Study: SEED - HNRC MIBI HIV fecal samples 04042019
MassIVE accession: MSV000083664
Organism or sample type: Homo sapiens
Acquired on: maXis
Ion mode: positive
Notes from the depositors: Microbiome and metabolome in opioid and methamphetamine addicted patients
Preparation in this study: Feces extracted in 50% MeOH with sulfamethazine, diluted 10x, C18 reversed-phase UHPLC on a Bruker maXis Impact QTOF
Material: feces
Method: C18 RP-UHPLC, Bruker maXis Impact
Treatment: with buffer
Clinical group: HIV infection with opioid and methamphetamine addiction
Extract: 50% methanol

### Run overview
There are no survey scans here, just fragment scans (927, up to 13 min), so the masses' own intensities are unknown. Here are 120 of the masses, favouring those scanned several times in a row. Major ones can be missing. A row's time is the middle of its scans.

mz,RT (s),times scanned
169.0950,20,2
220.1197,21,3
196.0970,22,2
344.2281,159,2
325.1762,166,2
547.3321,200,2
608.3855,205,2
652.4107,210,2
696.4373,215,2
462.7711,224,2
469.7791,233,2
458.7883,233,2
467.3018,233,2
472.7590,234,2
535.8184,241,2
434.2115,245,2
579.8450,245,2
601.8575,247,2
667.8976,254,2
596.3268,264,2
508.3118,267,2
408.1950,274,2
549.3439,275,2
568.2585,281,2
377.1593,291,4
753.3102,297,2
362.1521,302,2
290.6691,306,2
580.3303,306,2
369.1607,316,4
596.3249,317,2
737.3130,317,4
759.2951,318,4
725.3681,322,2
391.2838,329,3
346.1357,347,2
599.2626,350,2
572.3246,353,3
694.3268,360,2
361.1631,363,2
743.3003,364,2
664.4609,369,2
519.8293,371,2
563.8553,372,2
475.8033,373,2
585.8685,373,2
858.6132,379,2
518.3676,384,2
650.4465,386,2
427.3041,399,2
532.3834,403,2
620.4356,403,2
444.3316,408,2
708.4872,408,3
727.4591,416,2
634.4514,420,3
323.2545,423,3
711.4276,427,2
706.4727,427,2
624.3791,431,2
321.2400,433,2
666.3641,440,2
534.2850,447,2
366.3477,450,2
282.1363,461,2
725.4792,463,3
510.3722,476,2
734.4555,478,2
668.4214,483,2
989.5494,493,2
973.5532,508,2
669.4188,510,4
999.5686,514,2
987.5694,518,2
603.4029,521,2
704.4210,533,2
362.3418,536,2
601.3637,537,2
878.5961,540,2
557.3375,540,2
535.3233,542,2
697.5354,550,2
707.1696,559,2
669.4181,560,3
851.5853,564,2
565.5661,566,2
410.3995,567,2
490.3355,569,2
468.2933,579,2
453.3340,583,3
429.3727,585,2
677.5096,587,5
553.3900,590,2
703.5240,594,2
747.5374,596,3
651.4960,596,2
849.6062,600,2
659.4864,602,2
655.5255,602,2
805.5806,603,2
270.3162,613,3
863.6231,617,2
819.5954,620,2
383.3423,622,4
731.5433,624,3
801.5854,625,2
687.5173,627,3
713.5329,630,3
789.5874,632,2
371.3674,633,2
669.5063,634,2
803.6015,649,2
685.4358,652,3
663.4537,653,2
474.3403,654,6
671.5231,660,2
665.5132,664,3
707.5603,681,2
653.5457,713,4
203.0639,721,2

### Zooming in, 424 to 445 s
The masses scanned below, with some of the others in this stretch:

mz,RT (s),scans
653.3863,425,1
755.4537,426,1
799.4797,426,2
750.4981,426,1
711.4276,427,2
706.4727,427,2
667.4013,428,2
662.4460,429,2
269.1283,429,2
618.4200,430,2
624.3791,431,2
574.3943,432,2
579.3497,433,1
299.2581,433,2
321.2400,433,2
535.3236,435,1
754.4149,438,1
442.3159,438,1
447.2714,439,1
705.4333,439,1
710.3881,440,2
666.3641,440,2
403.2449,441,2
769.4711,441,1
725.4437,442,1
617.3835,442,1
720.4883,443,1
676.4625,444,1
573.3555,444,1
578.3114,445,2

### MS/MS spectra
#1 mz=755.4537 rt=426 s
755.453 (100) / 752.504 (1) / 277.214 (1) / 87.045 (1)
The ion is C38H68NaO13+. This ion alone may not settle the call.

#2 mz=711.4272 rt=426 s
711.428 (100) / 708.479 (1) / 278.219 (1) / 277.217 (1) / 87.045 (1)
The ion is C36H64NaO12+. This ion alone may not settle the call.

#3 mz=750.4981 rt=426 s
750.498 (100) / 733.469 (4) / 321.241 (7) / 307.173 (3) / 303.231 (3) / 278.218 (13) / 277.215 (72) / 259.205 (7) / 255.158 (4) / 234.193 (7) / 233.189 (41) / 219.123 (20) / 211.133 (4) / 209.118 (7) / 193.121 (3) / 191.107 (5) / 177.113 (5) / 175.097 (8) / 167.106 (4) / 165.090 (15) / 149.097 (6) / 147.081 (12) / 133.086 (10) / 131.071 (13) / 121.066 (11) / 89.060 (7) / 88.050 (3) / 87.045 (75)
[M+NH4]+ of C38H68O13; a weak lead is CCCCCCCCc1ccc(OCCOCCOCCOCCOCCOCCOCCOCCOCCOCCOCCOC(C)=O)cc1 or something close to it. (p = 0.51).
Peaks:
  87.045 C4H7O2+
  89.060 C4H9O2+
  121.066 C8H9O+
  131.071 C6H11O3+
  133.086 C6H13O3+
  147.081 C10H11O+
  149.097 C10H13O+
  175.097 C8H15O4+
  177.113 C8H17O4+
  191.107 C12H15O2+
  209.118 C12H17O3+
  211.133 C12H19O3+
  219.123 C10H19O5+
  233.189 C16H25O+
  750.498 precursor

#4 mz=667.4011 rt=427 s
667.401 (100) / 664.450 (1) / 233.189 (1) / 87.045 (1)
The ion is C34H60NaO11+. This ion alone may not settle the call. (p = 0.97).
Peaks:
  87.045 C4H7O2+
  233.189 C14H26NaO+
  667.401 precursor

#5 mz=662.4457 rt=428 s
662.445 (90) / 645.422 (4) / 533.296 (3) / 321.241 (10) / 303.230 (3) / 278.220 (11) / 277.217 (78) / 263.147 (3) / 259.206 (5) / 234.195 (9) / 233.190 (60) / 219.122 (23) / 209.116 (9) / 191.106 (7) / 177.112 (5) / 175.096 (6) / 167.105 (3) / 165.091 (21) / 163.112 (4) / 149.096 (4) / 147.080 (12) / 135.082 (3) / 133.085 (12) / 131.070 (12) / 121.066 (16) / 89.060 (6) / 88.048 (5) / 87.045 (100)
Low-mass fragments fit 121.066 C8H9O+, 89.060 C4H9O2+, 87.045 C4H7O2+. No confident formula. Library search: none.

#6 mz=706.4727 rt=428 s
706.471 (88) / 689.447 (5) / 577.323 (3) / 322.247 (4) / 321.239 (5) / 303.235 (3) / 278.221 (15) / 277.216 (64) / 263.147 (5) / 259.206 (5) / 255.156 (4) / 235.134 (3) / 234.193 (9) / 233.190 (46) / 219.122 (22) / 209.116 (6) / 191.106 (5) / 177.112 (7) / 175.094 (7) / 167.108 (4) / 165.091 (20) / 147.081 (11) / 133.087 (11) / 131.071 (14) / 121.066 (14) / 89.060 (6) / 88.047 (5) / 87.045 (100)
Likely formula C36H64O12 ([M+NH4]+, ion C36H68NO12+). (p = 0.98).
Peaks:
  87.045 C4H7O2+
  89.060 C4H9O2+
  121.066 C8H9O+
  131.071 C6H11O3+
  133.087 C6H13O3+
  147.081 C10H11O+
  165.091 C10H13O2+
  167.108 C10H15O2+
  177.112 C8H17O4+
  191.106 C12H15O2+
  219.122 C10H19O5+
  233.190 C16H25O+
  259.206 C18H27O+
  277.216 C18H29O2+
  689.447 C36H65O12+ (NH3 lost)
  706.471 precursor
Possible structures for C36H64O12 [M+NH4]+ (probability):
  20% CCCCCCCCc1ccc(OCCOCCOCCOCCOCCOCCOCCOCCOCCOCCOC(C)=O)cc1
  13% CC(=O)OCCOCCOCCOCCOCCOCCOCCOCCOCCOCCOc1ccc(C(C)(C)CC(C)(C)C)cc1 (in silico)
  67% other

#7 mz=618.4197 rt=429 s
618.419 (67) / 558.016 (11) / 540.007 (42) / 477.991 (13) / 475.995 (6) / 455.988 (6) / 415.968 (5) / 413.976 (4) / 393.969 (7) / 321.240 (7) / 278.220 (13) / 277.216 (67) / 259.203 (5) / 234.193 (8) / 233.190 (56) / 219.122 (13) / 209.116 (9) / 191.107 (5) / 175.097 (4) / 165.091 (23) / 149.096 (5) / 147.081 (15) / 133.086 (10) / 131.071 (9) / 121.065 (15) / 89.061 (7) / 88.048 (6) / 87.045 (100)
Low-mass fragments fit 131.071 C6H11O3+, 121.065 C8H9O+, 87.045 C4H7O2+. No confident formula. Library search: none.

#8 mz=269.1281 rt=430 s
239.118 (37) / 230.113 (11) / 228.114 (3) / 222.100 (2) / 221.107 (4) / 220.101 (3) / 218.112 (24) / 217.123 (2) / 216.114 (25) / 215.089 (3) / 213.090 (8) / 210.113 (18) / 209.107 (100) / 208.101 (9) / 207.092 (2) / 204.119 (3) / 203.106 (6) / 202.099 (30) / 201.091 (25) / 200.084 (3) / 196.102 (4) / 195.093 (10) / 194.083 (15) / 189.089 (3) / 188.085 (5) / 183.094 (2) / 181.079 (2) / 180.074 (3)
Mass differences fit CH2O to 239.118, C2H4O2 to 209.107. Formula candidates: C16H17N2O2+, score 0.90. The first would be C16H16N2O2 as [M+H]+. Under C16H17N2O2+: fragments: 239.118 C15H15N2O+, 221.107 C15H13N2+, 209.107 C14H13N2+, 201.091 C13H13O2+, 195.093 C13H11N2+. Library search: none.

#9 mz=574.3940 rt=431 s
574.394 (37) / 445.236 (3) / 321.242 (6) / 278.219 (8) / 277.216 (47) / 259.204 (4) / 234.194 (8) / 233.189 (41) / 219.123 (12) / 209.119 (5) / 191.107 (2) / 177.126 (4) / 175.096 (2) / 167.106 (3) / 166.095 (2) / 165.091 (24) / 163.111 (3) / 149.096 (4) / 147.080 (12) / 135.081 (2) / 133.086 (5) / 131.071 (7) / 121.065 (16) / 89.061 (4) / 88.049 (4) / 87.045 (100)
Likely formula C30H52O9 ([M+NH4]+, ion C30H56NO9+). (p = 0.99).
Peaks:
  87.045 C4H7O2+
  121.065 C8H9O+
  131.071 C6H11O3+
  133.086 C6H13O3+
  147.080 C10H11O+
  149.096 C10H13O+
  165.091 C10H13O2+
  209.119 C12H17O3+
  219.123 C10H19O5+
  277.216 C18H29O2+
  321.242 C20H33O3+
  574.394 precursor
Possible structures for C30H52O9 [M+NH4]+ (probability):
  18% CC(=O)OCCOCCOCCOCCOCCOCCOCCOc1ccc(C(C)(C)CC(C)(C)C)cc1 (in silico)
  17% CCCCCCCCc1ccc(OCCOCCOCCOCCOCCOCCOCCOC(C)=O)cc1
  4% CCCCCCCCc1ccc(OCCOCCOCCOCCOCCOCCOCCOCC=O)cc1
  61% other

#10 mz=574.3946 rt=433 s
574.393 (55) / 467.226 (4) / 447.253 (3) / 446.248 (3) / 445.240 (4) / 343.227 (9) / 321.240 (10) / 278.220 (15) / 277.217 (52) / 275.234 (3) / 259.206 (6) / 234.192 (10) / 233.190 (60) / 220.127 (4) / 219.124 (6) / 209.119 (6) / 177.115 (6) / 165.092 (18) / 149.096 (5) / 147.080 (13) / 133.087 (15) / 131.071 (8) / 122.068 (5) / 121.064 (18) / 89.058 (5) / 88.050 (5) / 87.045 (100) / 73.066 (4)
Low-mass fragments fit 133.087 C6H13O3+, 131.071 C6H11O3+, 87.045 C4H7O2+. No confident formula. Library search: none.

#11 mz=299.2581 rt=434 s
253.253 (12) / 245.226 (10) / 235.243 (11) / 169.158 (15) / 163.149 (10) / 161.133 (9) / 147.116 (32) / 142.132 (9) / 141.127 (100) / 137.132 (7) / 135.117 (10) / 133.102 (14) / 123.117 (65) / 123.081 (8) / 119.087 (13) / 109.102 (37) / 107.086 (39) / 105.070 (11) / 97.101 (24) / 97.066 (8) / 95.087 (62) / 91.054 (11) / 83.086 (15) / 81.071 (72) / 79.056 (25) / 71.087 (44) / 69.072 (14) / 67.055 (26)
Tentatively 10-Oxooctadecanoic acid, CCCCCCCCC(=O)CCCCCCCCC(=O)O (C18H34O3, [M+H]+). (p = 0.65). Class: Fatty Acyls.
Peaks:
  67.055 C5H7+
  81.071 C6H9+
  83.086 C6H11+
  91.054 C7H7+
  95.087 C7H11+
  97.101 C7H13+
  105.070 C8H9+
  107.086 C8H11+
  109.102 C8H13+ (C10H22O3 lost)
  123.081 C8H11O+
  123.117 C9H15+ (C9H20O3 lost)
  133.102 C10H13+
  135.117 C10H15+
  141.127 C9H17O+ (C9H18O2 lost)
  161.133 C12H17+
  163.149 C12H19+
  235.243 C17H31+ (CH2O2 + H2O lost)
  253.253 C17H33O+ (CH2O2 lost)
Possible structures for C18H34O3 [M+H]+ (probability):
  65% 10-Oxooctadecanoic acid, CCCCCCCCC(=O)CCCCCCCCC(=O)O
  35% other

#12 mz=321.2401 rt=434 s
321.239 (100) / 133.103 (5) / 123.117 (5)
Comes out with scan 11, and the two masses fit one molecule, C18H34O3, as [M+H]+ there and [M+Na]+ here. Tentatively 10-Oxooctadecanoic acid, CCCCCCCCC(=O)CCCCCCCCC(=O)O (C18H34O3, [M+Na]+). (p = 0.59). Class: Fatty Acyls. This ion alone may not settle the call.
Peaks:
  123.117 C9H15+ (C9H19NaO3 lost)
  321.239 precursor

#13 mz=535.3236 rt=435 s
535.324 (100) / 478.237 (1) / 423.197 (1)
Tentative composition C28H48NaO8+. A better scan would help confirm this.

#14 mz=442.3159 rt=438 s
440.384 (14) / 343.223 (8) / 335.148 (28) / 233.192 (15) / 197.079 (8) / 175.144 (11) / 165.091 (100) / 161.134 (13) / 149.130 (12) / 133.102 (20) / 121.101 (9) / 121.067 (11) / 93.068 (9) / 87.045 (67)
Tentative composition C24H44NO6+. A better scan would help confirm this. (p = 0.70).
Peaks:
  87.045 C4H7O2+
  121.101 C9H13+
  133.102 C10H13+
  161.134 C12H17+
  165.091 C10H13O2+
  233.192 C16H25O+

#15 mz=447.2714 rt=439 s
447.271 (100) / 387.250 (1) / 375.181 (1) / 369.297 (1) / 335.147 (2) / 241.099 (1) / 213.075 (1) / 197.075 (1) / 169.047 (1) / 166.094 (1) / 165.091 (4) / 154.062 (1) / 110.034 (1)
Likely formula C24H40O6 ([M+Na]+, ion C24H40NaO6+). (p = 0.74).
Peaks:
  154.062 C8H10O3+•
  165.091 C10H13O2+
  169.047 C6H10NaO4+
  213.075 C8H14NaO5+
  335.147 C16H24NaO6+ (C8H16 lost)
  387.250 C22H36NaO4+ (C2H4O2 lost)
  447.271 precursor
Possible structures for C24H40O6 [M+Na]+ (probability):
  16% CC(=O)OCCOCCOCCOCCOc1ccc(C(C)(C)CC(C)(C)C)cc1 (in silico)
  84% other

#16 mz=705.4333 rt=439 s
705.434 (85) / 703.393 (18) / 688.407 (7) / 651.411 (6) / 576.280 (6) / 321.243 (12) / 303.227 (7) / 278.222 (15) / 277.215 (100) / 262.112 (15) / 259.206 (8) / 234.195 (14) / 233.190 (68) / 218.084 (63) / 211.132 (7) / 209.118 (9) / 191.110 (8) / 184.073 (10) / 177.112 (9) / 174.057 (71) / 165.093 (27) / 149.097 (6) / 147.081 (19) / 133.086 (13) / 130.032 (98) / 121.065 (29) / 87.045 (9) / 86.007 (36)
Low-mass fragments fit 149.097 C10H13O+, 87.045 C4H7O2+. No confident formula. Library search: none.

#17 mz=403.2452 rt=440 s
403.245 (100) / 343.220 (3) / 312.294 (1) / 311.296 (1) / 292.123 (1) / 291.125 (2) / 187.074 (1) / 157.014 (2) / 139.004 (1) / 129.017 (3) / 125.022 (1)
Tentative composition C22H36NaO5+.

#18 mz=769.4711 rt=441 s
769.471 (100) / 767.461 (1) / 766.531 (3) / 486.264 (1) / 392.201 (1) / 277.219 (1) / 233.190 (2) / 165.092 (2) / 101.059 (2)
The ion is C39H70NaO13+. This ion alone may not settle the call.

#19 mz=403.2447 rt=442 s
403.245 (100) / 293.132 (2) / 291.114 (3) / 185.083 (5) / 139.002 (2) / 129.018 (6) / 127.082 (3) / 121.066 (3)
Tentative composition C22H36NaO5+. A better scan would help confirm this.

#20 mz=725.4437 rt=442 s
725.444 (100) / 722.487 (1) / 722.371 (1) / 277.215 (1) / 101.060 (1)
Likely formula C37H66O12 ([M+Na]+, ion C37H66NaO12+). This ion alone may not settle the call. (p = 0.88).
Peaks:
  101.060 C5H9O2+
  277.215 C16H30NaO2+
  725.444 precursor

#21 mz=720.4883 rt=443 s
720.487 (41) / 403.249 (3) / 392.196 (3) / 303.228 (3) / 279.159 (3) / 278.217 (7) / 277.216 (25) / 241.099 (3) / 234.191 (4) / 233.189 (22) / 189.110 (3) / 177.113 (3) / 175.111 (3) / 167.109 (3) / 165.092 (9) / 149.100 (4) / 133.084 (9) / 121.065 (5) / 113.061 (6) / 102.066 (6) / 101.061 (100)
Comes out with scan 20, and together they fit one molecule, C37H66O12, as [M+Na]+ there and [M+NH4]+ here. Going by this scan only: Low-mass fragments fit 165.092 C10H13O2+, 113.061 C6H9O2+. No confident formula. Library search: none.

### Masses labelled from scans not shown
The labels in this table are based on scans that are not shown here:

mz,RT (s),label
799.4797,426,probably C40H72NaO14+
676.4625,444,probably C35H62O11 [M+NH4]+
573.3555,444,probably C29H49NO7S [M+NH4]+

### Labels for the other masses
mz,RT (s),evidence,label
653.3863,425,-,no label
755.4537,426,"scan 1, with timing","probably [M+Na]+ of the molecule that gives 750.4981 (C38H68O13), usually a lab contaminant"
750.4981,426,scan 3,"tentatively CCCCCCCCc1ccc(OCCOCCOCCOCCOCCOCCOCCOCCOCCOCCOCCOC(C)=O)cc1 or an isomer, C38H68O13 [M+NH4]+, usually a lab contaminant"
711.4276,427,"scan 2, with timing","probably [M+Na]+ of the molecule that gives 706.4727 (C36H64O12), in a PEG-type series, so probably a contaminant"
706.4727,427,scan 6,"probably C36H64O12 [M+NH4]+, in a PEG-type series, so probably a contaminant"
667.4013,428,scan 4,probably C34H60NaO11+
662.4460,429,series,"probably an ethoxylated polymer, one of a series with steps of C2H4O"
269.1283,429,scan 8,no label
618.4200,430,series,"probably an ethoxylated polymer, one of a series with steps of C2H4O"
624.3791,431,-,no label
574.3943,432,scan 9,"probably C30H52O9 [M+NH4]+, in a PEG-type series, so probably a contaminant"
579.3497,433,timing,"probably [M+Na]+ of the molecule that gives 574.3943 (C30H52O9), in a PEG-type series, so probably a contaminant"
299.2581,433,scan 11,"tentatively 10-Oxooctadecanoic acid, C18H34O3 [M+H]+"
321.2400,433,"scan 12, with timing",probably [M+Na]+ of the molecule that gives 299.2581 (tentatively 10-Oxooctadecanoic acid)
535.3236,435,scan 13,tentatively C28H48NaO8+
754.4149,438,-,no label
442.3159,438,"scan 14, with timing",probably [M+NH4]+ of the molecule that gives 447.2714 (C24H40O6)
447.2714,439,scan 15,probably C24H40O6 [M+Na]+
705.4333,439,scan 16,no label
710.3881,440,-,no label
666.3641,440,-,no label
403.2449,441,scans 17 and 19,tentatively C22H36NaO5+
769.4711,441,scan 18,probably C39H70NaO13+
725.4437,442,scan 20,probably C37H66O12 [M+Na]+
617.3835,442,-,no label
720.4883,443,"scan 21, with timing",probably [M+NH4]+ of the molecule that gives 725.4437 (C37H66O12)
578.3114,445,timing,probably [M+Na]+ of the molecule that gives 573.3555 (C29H49NO7S)

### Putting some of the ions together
- At 426 s, 2 masses probably come from one molecule, tentatively CCCCCCCCc1ccc(OCCOCCOCCOCCOCCOCCOCCOCCOCCOCCOCCOC(C)=O)cc1 or an isomer (C38H68O13), usually a lab contaminant: 750.4981 [M+NH4]+ and 755.4537 [M+Na]+.
- At 427 s, 2 masses probably come from one molecule, C36H64O12, in a PEG-type series, so probably a contaminant: 706.4727 [M+NH4]+ and 711.4276 [M+Na]+.
- At 432 s, 2 masses probably come from one molecule, C30H52O9, in a PEG-type series, so probably a contaminant: 574.3943 [M+NH4]+ and 579.3497 [M+Na]+.
- At 433 s, 2 masses probably come from one molecule, tentatively 10-Oxooctadecanoic acid (C18H34O3): 299.2581 [M+H]+ and 321.2400 [M+Na]+.
- At 439 s, 2 masses probably come from one molecule, C24H40O6: 447.2714 [M+Na]+ and 442.3159 [M+NH4]+.
- At 442 s, 2 masses probably come from one molecule, C37H66O12: 725.4437 [M+Na]+ and 720.4883 [M+NH4]+.
- At 444 s, 2 masses probably come from one molecule, C29H49NO7S: 573.3555 [M+NH4]+ and 578.3114 [M+Na]+.